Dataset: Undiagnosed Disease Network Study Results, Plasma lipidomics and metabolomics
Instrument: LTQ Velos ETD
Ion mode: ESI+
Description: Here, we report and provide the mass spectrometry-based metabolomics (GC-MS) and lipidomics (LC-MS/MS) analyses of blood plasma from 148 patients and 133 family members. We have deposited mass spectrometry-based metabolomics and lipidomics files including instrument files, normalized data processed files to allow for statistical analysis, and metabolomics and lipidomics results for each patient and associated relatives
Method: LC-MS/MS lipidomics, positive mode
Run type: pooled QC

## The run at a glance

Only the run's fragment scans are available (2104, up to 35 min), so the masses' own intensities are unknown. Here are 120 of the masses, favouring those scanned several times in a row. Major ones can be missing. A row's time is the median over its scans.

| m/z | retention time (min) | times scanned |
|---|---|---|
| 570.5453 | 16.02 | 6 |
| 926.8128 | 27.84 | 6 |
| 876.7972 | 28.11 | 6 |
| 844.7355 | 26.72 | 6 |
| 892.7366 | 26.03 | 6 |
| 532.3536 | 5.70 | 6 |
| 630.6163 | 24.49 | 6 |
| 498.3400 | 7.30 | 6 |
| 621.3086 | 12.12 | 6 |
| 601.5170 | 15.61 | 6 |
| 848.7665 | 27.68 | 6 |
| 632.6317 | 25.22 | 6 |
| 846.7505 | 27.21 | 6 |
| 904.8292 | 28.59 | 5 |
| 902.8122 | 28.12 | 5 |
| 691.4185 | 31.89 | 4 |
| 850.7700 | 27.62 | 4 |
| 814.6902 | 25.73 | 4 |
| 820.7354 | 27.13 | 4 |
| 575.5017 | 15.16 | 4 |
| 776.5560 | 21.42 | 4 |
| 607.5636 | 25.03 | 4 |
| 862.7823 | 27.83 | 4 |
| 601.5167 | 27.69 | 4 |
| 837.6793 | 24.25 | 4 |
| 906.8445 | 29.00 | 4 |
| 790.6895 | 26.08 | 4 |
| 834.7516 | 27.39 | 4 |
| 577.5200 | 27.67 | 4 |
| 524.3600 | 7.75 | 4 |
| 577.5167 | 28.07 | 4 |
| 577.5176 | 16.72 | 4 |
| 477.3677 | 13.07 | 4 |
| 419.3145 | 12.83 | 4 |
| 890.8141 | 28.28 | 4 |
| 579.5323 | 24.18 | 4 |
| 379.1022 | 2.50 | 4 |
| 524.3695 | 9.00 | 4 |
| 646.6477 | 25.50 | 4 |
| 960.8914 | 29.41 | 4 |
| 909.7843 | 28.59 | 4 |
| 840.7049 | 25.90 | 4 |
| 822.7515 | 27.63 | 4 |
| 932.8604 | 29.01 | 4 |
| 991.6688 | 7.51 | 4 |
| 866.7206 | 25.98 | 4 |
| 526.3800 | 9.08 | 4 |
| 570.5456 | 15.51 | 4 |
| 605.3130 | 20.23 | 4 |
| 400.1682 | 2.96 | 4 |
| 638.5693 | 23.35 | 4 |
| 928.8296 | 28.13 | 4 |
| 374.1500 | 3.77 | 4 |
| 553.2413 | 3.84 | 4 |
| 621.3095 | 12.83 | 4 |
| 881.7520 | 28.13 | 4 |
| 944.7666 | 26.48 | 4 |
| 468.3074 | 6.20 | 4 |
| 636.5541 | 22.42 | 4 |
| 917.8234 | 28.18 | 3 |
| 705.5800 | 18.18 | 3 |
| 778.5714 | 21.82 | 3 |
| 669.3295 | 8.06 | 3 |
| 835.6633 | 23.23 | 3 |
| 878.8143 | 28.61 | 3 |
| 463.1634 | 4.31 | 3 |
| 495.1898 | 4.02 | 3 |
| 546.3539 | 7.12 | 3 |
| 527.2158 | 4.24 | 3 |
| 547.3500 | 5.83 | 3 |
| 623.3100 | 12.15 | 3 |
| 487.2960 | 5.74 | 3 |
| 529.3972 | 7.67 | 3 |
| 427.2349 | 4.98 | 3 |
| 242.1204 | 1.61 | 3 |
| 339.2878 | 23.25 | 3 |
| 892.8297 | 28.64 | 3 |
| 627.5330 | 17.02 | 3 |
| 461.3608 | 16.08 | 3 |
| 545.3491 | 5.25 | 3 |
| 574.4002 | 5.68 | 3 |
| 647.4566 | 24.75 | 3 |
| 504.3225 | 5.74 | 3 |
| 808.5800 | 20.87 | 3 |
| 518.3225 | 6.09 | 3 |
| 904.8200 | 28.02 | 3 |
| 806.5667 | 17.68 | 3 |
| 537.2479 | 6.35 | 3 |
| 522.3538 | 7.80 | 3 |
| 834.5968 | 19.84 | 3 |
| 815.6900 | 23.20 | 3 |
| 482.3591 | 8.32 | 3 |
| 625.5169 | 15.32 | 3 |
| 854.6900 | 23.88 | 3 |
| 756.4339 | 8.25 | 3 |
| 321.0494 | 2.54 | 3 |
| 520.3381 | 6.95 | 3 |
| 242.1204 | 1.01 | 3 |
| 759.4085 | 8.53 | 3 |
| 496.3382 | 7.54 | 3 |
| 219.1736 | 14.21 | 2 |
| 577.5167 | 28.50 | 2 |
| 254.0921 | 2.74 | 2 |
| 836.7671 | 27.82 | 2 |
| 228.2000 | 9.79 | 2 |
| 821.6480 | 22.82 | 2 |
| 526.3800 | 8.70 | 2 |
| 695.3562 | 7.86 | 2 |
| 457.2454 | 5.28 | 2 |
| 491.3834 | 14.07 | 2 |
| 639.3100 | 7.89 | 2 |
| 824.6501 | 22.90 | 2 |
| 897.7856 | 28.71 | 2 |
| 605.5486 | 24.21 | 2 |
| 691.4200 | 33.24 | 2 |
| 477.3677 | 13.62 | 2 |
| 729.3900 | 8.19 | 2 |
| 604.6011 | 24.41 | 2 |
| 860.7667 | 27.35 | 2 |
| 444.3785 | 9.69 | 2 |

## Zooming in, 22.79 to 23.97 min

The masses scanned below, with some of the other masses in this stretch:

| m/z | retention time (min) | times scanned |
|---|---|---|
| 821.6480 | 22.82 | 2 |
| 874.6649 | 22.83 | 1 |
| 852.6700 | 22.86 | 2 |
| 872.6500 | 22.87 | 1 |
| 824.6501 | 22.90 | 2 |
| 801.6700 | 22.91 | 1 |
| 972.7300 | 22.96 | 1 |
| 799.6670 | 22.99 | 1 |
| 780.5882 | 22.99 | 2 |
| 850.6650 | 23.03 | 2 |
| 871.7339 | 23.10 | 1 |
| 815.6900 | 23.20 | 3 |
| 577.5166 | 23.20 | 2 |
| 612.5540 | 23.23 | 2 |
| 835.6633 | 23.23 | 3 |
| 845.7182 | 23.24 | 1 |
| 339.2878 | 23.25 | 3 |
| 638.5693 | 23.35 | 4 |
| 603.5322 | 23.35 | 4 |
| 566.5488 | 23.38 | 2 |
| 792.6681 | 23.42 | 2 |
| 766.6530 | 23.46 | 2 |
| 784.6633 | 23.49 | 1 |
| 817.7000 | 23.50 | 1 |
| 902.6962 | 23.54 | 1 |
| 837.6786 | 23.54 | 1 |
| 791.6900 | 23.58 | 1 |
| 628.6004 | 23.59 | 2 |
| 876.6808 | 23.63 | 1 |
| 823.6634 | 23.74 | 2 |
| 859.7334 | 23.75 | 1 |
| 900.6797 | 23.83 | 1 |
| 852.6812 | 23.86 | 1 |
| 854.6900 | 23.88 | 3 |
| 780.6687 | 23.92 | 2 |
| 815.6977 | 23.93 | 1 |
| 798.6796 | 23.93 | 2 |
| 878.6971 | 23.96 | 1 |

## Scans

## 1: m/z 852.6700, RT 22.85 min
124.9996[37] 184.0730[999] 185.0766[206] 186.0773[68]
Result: A weak lead: PC O-42:5, C50H92NO7P, [M+H]+. What was isolated is the M+2 isotope of that ion.

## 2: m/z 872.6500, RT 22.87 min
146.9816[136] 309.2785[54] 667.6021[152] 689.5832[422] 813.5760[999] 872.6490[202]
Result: Ion C50H92NNaO7P+, likely [M+Na]+ of C50H92NO7P; structure open. Class: Glycerophospholipids.
Peaks:
146.9816 C2H5NaO4P+
309.2785 C20H37O2+
667.6021 C45H79O3+
813.5760 C47H83NaO7P+ (C3H9N lost)
872.6490 precursor

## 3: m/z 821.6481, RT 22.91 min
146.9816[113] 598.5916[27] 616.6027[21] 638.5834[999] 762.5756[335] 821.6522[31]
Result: Ion C46H91N2NaO6P+, likely [M+Na]+ of C46H91N2O6P; structure open. Class: Sphingolipids.
Peaks:
146.9816 C2H5NaO4P+
762.5756 C43H82NNaO6P+ (C3H9N lost)
821.6522 precursor

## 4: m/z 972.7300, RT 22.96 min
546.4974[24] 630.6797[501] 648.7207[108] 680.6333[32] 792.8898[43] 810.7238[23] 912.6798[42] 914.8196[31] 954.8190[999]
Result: The ion is C54H102NO13+. This scan alone may not settle the call. Much of the strong signal is not assigned to this ion.

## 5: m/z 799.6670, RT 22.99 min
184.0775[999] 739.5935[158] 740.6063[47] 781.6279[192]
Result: Best ion formula, uncertain: C46H92N2O6P+. This scan alone may not settle the call.

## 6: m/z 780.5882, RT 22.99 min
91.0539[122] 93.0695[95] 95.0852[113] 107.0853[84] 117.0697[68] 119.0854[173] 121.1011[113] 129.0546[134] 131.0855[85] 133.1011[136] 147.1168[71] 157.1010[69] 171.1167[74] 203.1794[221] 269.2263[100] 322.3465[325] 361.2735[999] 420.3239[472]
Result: The ion is C45H83NO7P+. Class: Glycerophospholipids.
Peaks:
91.0539 C7H7+
93.0695 C7H9+
95.0852 C7H11+
107.0853 C8H11+
117.0697 C9H9+
119.0854 C9H11+
121.1011 C9H13+
129.0546 C6H9O3+
131.0855 C10H11+
133.1011 C10H13+
147.1168 C11H15+
157.1010 C12H13+
171.1167 C13H15+
203.1794 C15H23+
269.2263 C20H29+
322.3465 C22H44N+
361.2735 C23H37O3+

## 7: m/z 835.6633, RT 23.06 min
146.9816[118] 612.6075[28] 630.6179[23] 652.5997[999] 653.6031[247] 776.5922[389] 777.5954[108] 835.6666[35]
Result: [M+Na]+ of SM 42:2;O2, C47H93N2O6P.
Peaks:
146.9816 C2H5NaO4P+
776.5922 C44H84NNaO6P+ (C3H9N lost)
835.6666 precursor

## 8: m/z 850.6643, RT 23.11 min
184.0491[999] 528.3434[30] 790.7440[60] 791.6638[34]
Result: Best ion formula, uncertain: C50H93NO7P+.

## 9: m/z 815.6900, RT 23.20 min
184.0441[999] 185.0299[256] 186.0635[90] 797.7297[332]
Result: A weak lead: SM 42:2;O2, C47H93N2O6P, [M+H]+. What was isolated is the M+2 isotope of that ion.

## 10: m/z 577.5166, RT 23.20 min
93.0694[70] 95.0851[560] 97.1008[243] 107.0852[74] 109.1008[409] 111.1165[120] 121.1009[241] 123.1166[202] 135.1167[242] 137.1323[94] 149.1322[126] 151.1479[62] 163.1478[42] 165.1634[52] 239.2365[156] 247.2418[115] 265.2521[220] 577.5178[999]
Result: The ion is C37H69O4+. Class: Glycerolipids.
Peaks:
93.0694 C7H9+
95.0851 C7H11+
97.1008 C7H13+
107.0852 C8H11+
109.1008 C8H13+
111.1165 C8H15+
121.1009 C9H13+
123.1166 C9H15+
135.1167 C10H15+
137.1323 C10H17+
149.1322 C11H17+
151.1479 C11H19+
163.1478 C12H19+
165.1634 C12H21+
239.2365 C16H31O+
247.2418 C18H31+
265.2521 C18H33O+
577.5178 precursor

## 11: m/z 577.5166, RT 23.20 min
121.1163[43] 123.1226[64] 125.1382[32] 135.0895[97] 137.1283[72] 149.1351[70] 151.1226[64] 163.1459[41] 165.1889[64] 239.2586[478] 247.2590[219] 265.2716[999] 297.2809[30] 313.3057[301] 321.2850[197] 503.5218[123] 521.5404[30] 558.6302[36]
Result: The ion is C37H69O4+. This scan alone may not settle the call.

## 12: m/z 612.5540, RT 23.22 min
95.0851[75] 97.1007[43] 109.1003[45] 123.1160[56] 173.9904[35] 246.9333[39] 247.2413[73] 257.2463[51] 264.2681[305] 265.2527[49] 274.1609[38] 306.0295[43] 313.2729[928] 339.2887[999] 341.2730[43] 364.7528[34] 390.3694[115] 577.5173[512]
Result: The ion is C37H74NO5+. Class: Glycerolipids.
Peaks:
95.0851 C7H11+
97.1007 C7H13+
109.1003 C8H13+
123.1160 C9H15+
247.2413 C18H31+
257.2463 C16H33O2+
264.2681 C18H34N+
265.2527 C18H33O+
313.2729 C19H37O3+
339.2887 C21H39O3+
577.5173 C37H69O4+ (H2O + NH3 lost)

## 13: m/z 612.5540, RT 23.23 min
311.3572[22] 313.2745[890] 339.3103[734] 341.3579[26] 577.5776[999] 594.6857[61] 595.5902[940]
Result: The ion is C37H74NO5+.

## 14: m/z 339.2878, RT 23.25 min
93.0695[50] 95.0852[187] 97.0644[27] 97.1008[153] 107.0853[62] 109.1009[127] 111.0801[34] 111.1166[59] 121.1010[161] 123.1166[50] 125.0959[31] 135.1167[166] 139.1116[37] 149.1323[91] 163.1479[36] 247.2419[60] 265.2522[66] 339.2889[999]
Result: The ion is C21H39O3+. May be an in-source fragment.
Peaks:
93.0695 C7H9+
95.0852 C7H11+
97.0644 C6H9O+
97.1008 C7H13+
107.0853 C8H11+
109.1009 C8H13+
111.0801 C7H11O+
111.1166 C8H15+
121.1010 C9H13+
123.1166 C9H15+
125.0959 C8H13O+
135.1167 C10H15+
139.1116 C9H15O+
149.1323 C11H17+ (C10H22O3 lost)
163.1479 C12H19+ (C9H20O3 lost)
247.2419 C18H31+ (C3H8O3 lost)
265.2522 C18H33O+ (C3H6O2 lost)
339.2889 precursor

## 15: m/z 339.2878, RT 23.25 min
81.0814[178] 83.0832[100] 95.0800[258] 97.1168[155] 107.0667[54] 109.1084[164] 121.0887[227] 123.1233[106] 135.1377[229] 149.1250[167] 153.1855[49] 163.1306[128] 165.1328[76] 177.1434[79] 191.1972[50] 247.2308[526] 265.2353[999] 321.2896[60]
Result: The ion is C21H39O3+. This scan alone may not settle the call. Much of the strong signal is not assigned to this ion.

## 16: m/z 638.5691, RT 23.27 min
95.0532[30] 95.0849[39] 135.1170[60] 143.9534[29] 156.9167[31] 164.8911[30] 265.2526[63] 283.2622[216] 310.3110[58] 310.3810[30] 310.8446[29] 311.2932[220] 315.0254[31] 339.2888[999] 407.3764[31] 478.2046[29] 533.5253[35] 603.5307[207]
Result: Lipid: DG 18:1_18:1 (C39H72O5, [M+NH4]+). Chain lengths come from the fragments; sn-positions and double-bond positions are open.
Peaks:
135.1170 C10H15+
265.2526 C18H33O+
283.2622 C18H35O2+
310.3110 C20H40NO+
311.2932 C20H39O2+
339.2888 C21H39O3+
603.5307 C39H71O4+ (H2O + NH3 lost)

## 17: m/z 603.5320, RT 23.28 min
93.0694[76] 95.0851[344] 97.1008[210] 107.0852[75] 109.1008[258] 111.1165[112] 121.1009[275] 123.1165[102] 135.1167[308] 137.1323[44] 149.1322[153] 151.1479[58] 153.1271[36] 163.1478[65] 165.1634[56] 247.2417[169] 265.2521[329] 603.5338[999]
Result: The ion is C39H71O4+. Class: Glycerolipids.
Peaks:
93.0694 C7H9+
95.0851 C7H11+
97.1008 C7H13+
107.0852 C8H11+
109.1008 C8H13+
111.1165 C8H15+
121.1009 C9H13+
123.1165 C9H15+
135.1167 C10H15+
137.1323 C10H17+
149.1322 C11H17+
151.1479 C11H19+
153.1271 C10H17O+
163.1478 C12H19+
165.1634 C12H21+
247.2417 C18H31+
265.2521 C18H33O+
603.5338 precursor

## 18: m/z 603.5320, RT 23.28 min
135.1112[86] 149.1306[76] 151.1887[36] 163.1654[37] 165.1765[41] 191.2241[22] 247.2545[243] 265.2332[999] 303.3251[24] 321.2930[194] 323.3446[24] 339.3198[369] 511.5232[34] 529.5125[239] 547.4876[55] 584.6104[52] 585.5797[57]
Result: Best ion formula, uncertain: C39H71O4+. Much of the strong signal is not assigned to this ion.

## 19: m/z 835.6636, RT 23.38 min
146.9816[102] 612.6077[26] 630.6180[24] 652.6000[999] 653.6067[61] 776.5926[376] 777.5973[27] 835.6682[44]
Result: [M+Na]+ of SM 42:2;O2, C47H93N2O6P.
Peaks:
146.9816 C2H5NaO4P+
776.5926 C44H84NNaO6P+ (C3H9N lost)
835.6682 precursor

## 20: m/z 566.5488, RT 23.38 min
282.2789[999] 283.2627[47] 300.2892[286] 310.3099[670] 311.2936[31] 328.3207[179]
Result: Ion C36H72NO3+, likely [M+H]+ of C36H71NO3; structure open. Class: Fatty Acyls.
Peaks:
282.2789 C18H36NO+
283.2627 C18H35O2+
300.2892 C18H38NO2+
310.3099 C20H40NO+
328.3207 C20H42NO2+
Candidates for C36H71NO3 [M+H]+, with the chance of each:
N-hexadecanoyl-N-(2-hydroxyethyl)octadecanamide, CCCCCCCCCCCCCCCCCC(=O)N(CCO)C(=O)CCCCCCCCCCCCCCC (6%)
CCCCCCCCCCCCCCCCCC(=O)NCCOC(=O)CCCCCCCCCCCCCCC (in silico) (3%)
CCCCCCCCCCCCCCCCCC(=O)OCCNC(=O)CCCCCCCCCCCCCCC (in silico) (3%)
other (88%)

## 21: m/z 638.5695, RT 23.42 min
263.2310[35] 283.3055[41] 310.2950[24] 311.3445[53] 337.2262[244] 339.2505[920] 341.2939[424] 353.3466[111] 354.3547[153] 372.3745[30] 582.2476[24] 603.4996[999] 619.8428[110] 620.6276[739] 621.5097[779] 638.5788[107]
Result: The ion is C39H76NO5+. This scan alone may not settle the call. Much of the strong signal is not assigned to this ion.

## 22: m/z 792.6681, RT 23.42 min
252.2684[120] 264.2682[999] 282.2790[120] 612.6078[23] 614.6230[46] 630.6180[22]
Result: Probably HexCer 42:2;O2, C48H91NO8, as [M+H-H2O]+.
Peaks:
252.2684 C17H34N+
264.2682 C18H34N+
282.2790 C18H36NO+
614.6230 C42H80NO+ (C6H10O6 lost)

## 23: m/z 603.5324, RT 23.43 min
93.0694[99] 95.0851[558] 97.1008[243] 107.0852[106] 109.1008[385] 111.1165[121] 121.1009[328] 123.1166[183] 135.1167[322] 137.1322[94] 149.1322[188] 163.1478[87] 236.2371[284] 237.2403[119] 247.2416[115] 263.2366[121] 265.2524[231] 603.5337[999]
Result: The ion is C39H71O4+. Class: Glycerolipids.
Peaks:
93.0694 C7H9+
95.0851 C7H11+
97.1008 C7H13+
107.0852 C8H11+
109.1008 C8H13+
111.1165 C8H15+
121.1009 C9H13+
123.1166 C9H15+
135.1167 C10H15+
137.1322 C10H17+
149.1322 C11H17+
163.1478 C12H19+
247.2416 C18H31+
263.2366 C18H31O+
265.2524 C18H33O+
603.5337 precursor

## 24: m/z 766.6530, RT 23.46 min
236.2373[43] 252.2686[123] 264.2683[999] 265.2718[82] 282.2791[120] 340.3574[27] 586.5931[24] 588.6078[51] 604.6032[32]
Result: Ion C46H88NO7+, likely [M+H-H2O]+ of C46H89NO8; structure open. Class: Sphingolipids.
Peaks:
236.2373 C16H30N+
252.2686 C17H34N+
264.2683 C18H34N+
282.2791 C18H36NO+
588.6078 C40H78NO+ (C6H10O6 lost)

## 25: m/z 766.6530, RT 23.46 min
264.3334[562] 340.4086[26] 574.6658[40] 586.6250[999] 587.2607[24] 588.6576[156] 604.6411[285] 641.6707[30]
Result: A weak lead: HexCer 40:1;O2, C46H89NO8, [M+H-H2O]+.
Peaks:
586.6250 C41H80N+ (C5H8O7 lost)

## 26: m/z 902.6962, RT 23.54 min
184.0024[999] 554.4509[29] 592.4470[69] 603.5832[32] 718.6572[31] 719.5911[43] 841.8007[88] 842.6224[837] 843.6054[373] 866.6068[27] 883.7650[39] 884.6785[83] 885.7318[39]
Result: Best ion formula, uncertain: C54H97NO7P+. This scan alone may not settle the call.

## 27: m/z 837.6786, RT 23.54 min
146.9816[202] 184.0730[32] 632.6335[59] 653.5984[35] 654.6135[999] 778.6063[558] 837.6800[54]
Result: Probably SM 42:1;O2, C47H95N2O6P, as [M+Na]+.
Peaks:
146.9816 C2H5NaO4P+
632.6335 C42H82NO2+
654.6135 C42H81NNaO2+ (C5H14NO4P lost)
778.6063 C44H86NNaO6P+ (C3H9N lost)
837.6800 precursor

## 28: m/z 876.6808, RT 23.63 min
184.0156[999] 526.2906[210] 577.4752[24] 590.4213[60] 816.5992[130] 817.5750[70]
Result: Probably PC O-44:6, C52H94NO7P, as [M+H]+. This scan alone may not settle the call.
Peaks:
184.0156 C7H7NO3P+
526.2906 C27H45NO7P+
816.5992 C49H85O7P+•

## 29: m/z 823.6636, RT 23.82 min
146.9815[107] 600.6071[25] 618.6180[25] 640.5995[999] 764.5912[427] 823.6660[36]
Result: Ion C46H93N2NaO6P+, likely [M+Na]+ of C46H93N2O6P; structure open. Class: Sphingolipids.
Peaks:
146.9815 C2H5NaO4P+
764.5912 C43H84NNaO6P+ (C3H9N lost)
823.6660 precursor

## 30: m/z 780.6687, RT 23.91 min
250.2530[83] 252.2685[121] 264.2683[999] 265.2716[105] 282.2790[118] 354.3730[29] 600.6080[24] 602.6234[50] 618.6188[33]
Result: The ion is C47H90NO7+. Class: Sphingolipids.
Peaks:
250.2530 C17H32N+
252.2685 C17H34N+
264.2683 C18H34N+
282.2790 C18H36NO+
602.6234 C41H80NO+ (C6H10O6 lost)

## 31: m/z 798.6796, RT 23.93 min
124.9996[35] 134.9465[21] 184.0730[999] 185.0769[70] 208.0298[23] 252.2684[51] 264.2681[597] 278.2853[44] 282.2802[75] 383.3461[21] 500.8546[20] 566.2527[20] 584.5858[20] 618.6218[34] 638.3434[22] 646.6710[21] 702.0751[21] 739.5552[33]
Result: HexCer 18:1;O2/23:0, C47H91NO8, [M+H]+; hexosylceramide by its class-specific fragments. Double-bond positions are not determined.
Peaks:
252.2684 C17H34N+
264.2681 C18H34N+

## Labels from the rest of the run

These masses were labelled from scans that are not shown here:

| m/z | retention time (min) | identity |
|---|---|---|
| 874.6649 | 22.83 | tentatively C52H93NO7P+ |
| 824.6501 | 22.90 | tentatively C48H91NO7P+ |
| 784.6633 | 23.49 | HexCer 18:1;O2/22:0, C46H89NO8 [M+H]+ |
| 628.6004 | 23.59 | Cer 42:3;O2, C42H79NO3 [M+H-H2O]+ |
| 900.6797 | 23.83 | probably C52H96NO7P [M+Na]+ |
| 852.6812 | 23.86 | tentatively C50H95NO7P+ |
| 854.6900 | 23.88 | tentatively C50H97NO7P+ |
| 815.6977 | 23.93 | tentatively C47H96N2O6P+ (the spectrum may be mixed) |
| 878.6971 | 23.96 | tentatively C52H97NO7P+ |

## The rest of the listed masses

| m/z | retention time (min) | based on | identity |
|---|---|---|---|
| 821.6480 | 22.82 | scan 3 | probably C46H91N2O6P [M+Na]+ |
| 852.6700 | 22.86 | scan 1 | perhaps an isotope peak of C50H93NO7P+ |
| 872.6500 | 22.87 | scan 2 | probably C50H92NO7P [M+Na]+ |
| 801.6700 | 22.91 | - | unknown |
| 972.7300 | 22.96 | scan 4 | probably C54H102NO13+ (the spectrum may be mixed) |
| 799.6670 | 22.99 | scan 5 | tentatively C46H92N2O6P+ |
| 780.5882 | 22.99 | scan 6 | C45H83NO7P+ |
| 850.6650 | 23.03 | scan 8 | tentatively C50H93NO7P+ |
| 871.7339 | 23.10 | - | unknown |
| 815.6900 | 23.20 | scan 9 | perhaps an isotope peak of C47H94N2O6P+ |
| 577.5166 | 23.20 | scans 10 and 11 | C37H69O4+ |
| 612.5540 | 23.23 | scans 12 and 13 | C37H74NO5+ |
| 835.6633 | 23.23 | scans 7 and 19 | SM 42:2;O2, C47H93N2O6P [M+Na]+ |
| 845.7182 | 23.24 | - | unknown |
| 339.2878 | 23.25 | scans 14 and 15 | C21H39O3+ |
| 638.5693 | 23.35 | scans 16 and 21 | DG 18:1_18:1, C39H72O5 [M+NH4]+ |
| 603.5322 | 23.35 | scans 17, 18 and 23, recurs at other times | C39H71O4+ (perhaps background, or a peak's tail) |
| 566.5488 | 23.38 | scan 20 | probably C36H71NO3 [M+H]+ |
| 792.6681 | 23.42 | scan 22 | likely HexCer 42:2;O2, C48H91NO8 [M+H-H2O]+ |
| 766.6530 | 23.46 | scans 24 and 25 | tentatively HexCer 40:1;O2, C46H89NO8 [M+H-H2O]+ |
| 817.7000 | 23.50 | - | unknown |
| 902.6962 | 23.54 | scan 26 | tentatively C54H97NO7P+ |
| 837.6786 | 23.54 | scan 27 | likely SM 42:1;O2, C47H95N2O6P [M+Na]+ |
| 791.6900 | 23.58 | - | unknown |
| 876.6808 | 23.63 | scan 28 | likely PC O-44:6, C52H94NO7P [M+H]+ |
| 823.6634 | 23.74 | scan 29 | probably C46H93N2O6P [M+Na]+ |
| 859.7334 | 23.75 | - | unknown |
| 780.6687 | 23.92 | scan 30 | C47H90NO7+ |
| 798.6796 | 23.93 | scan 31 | HexCer 18:1;O2/23:0, C47H91NO8 [M+H]+ |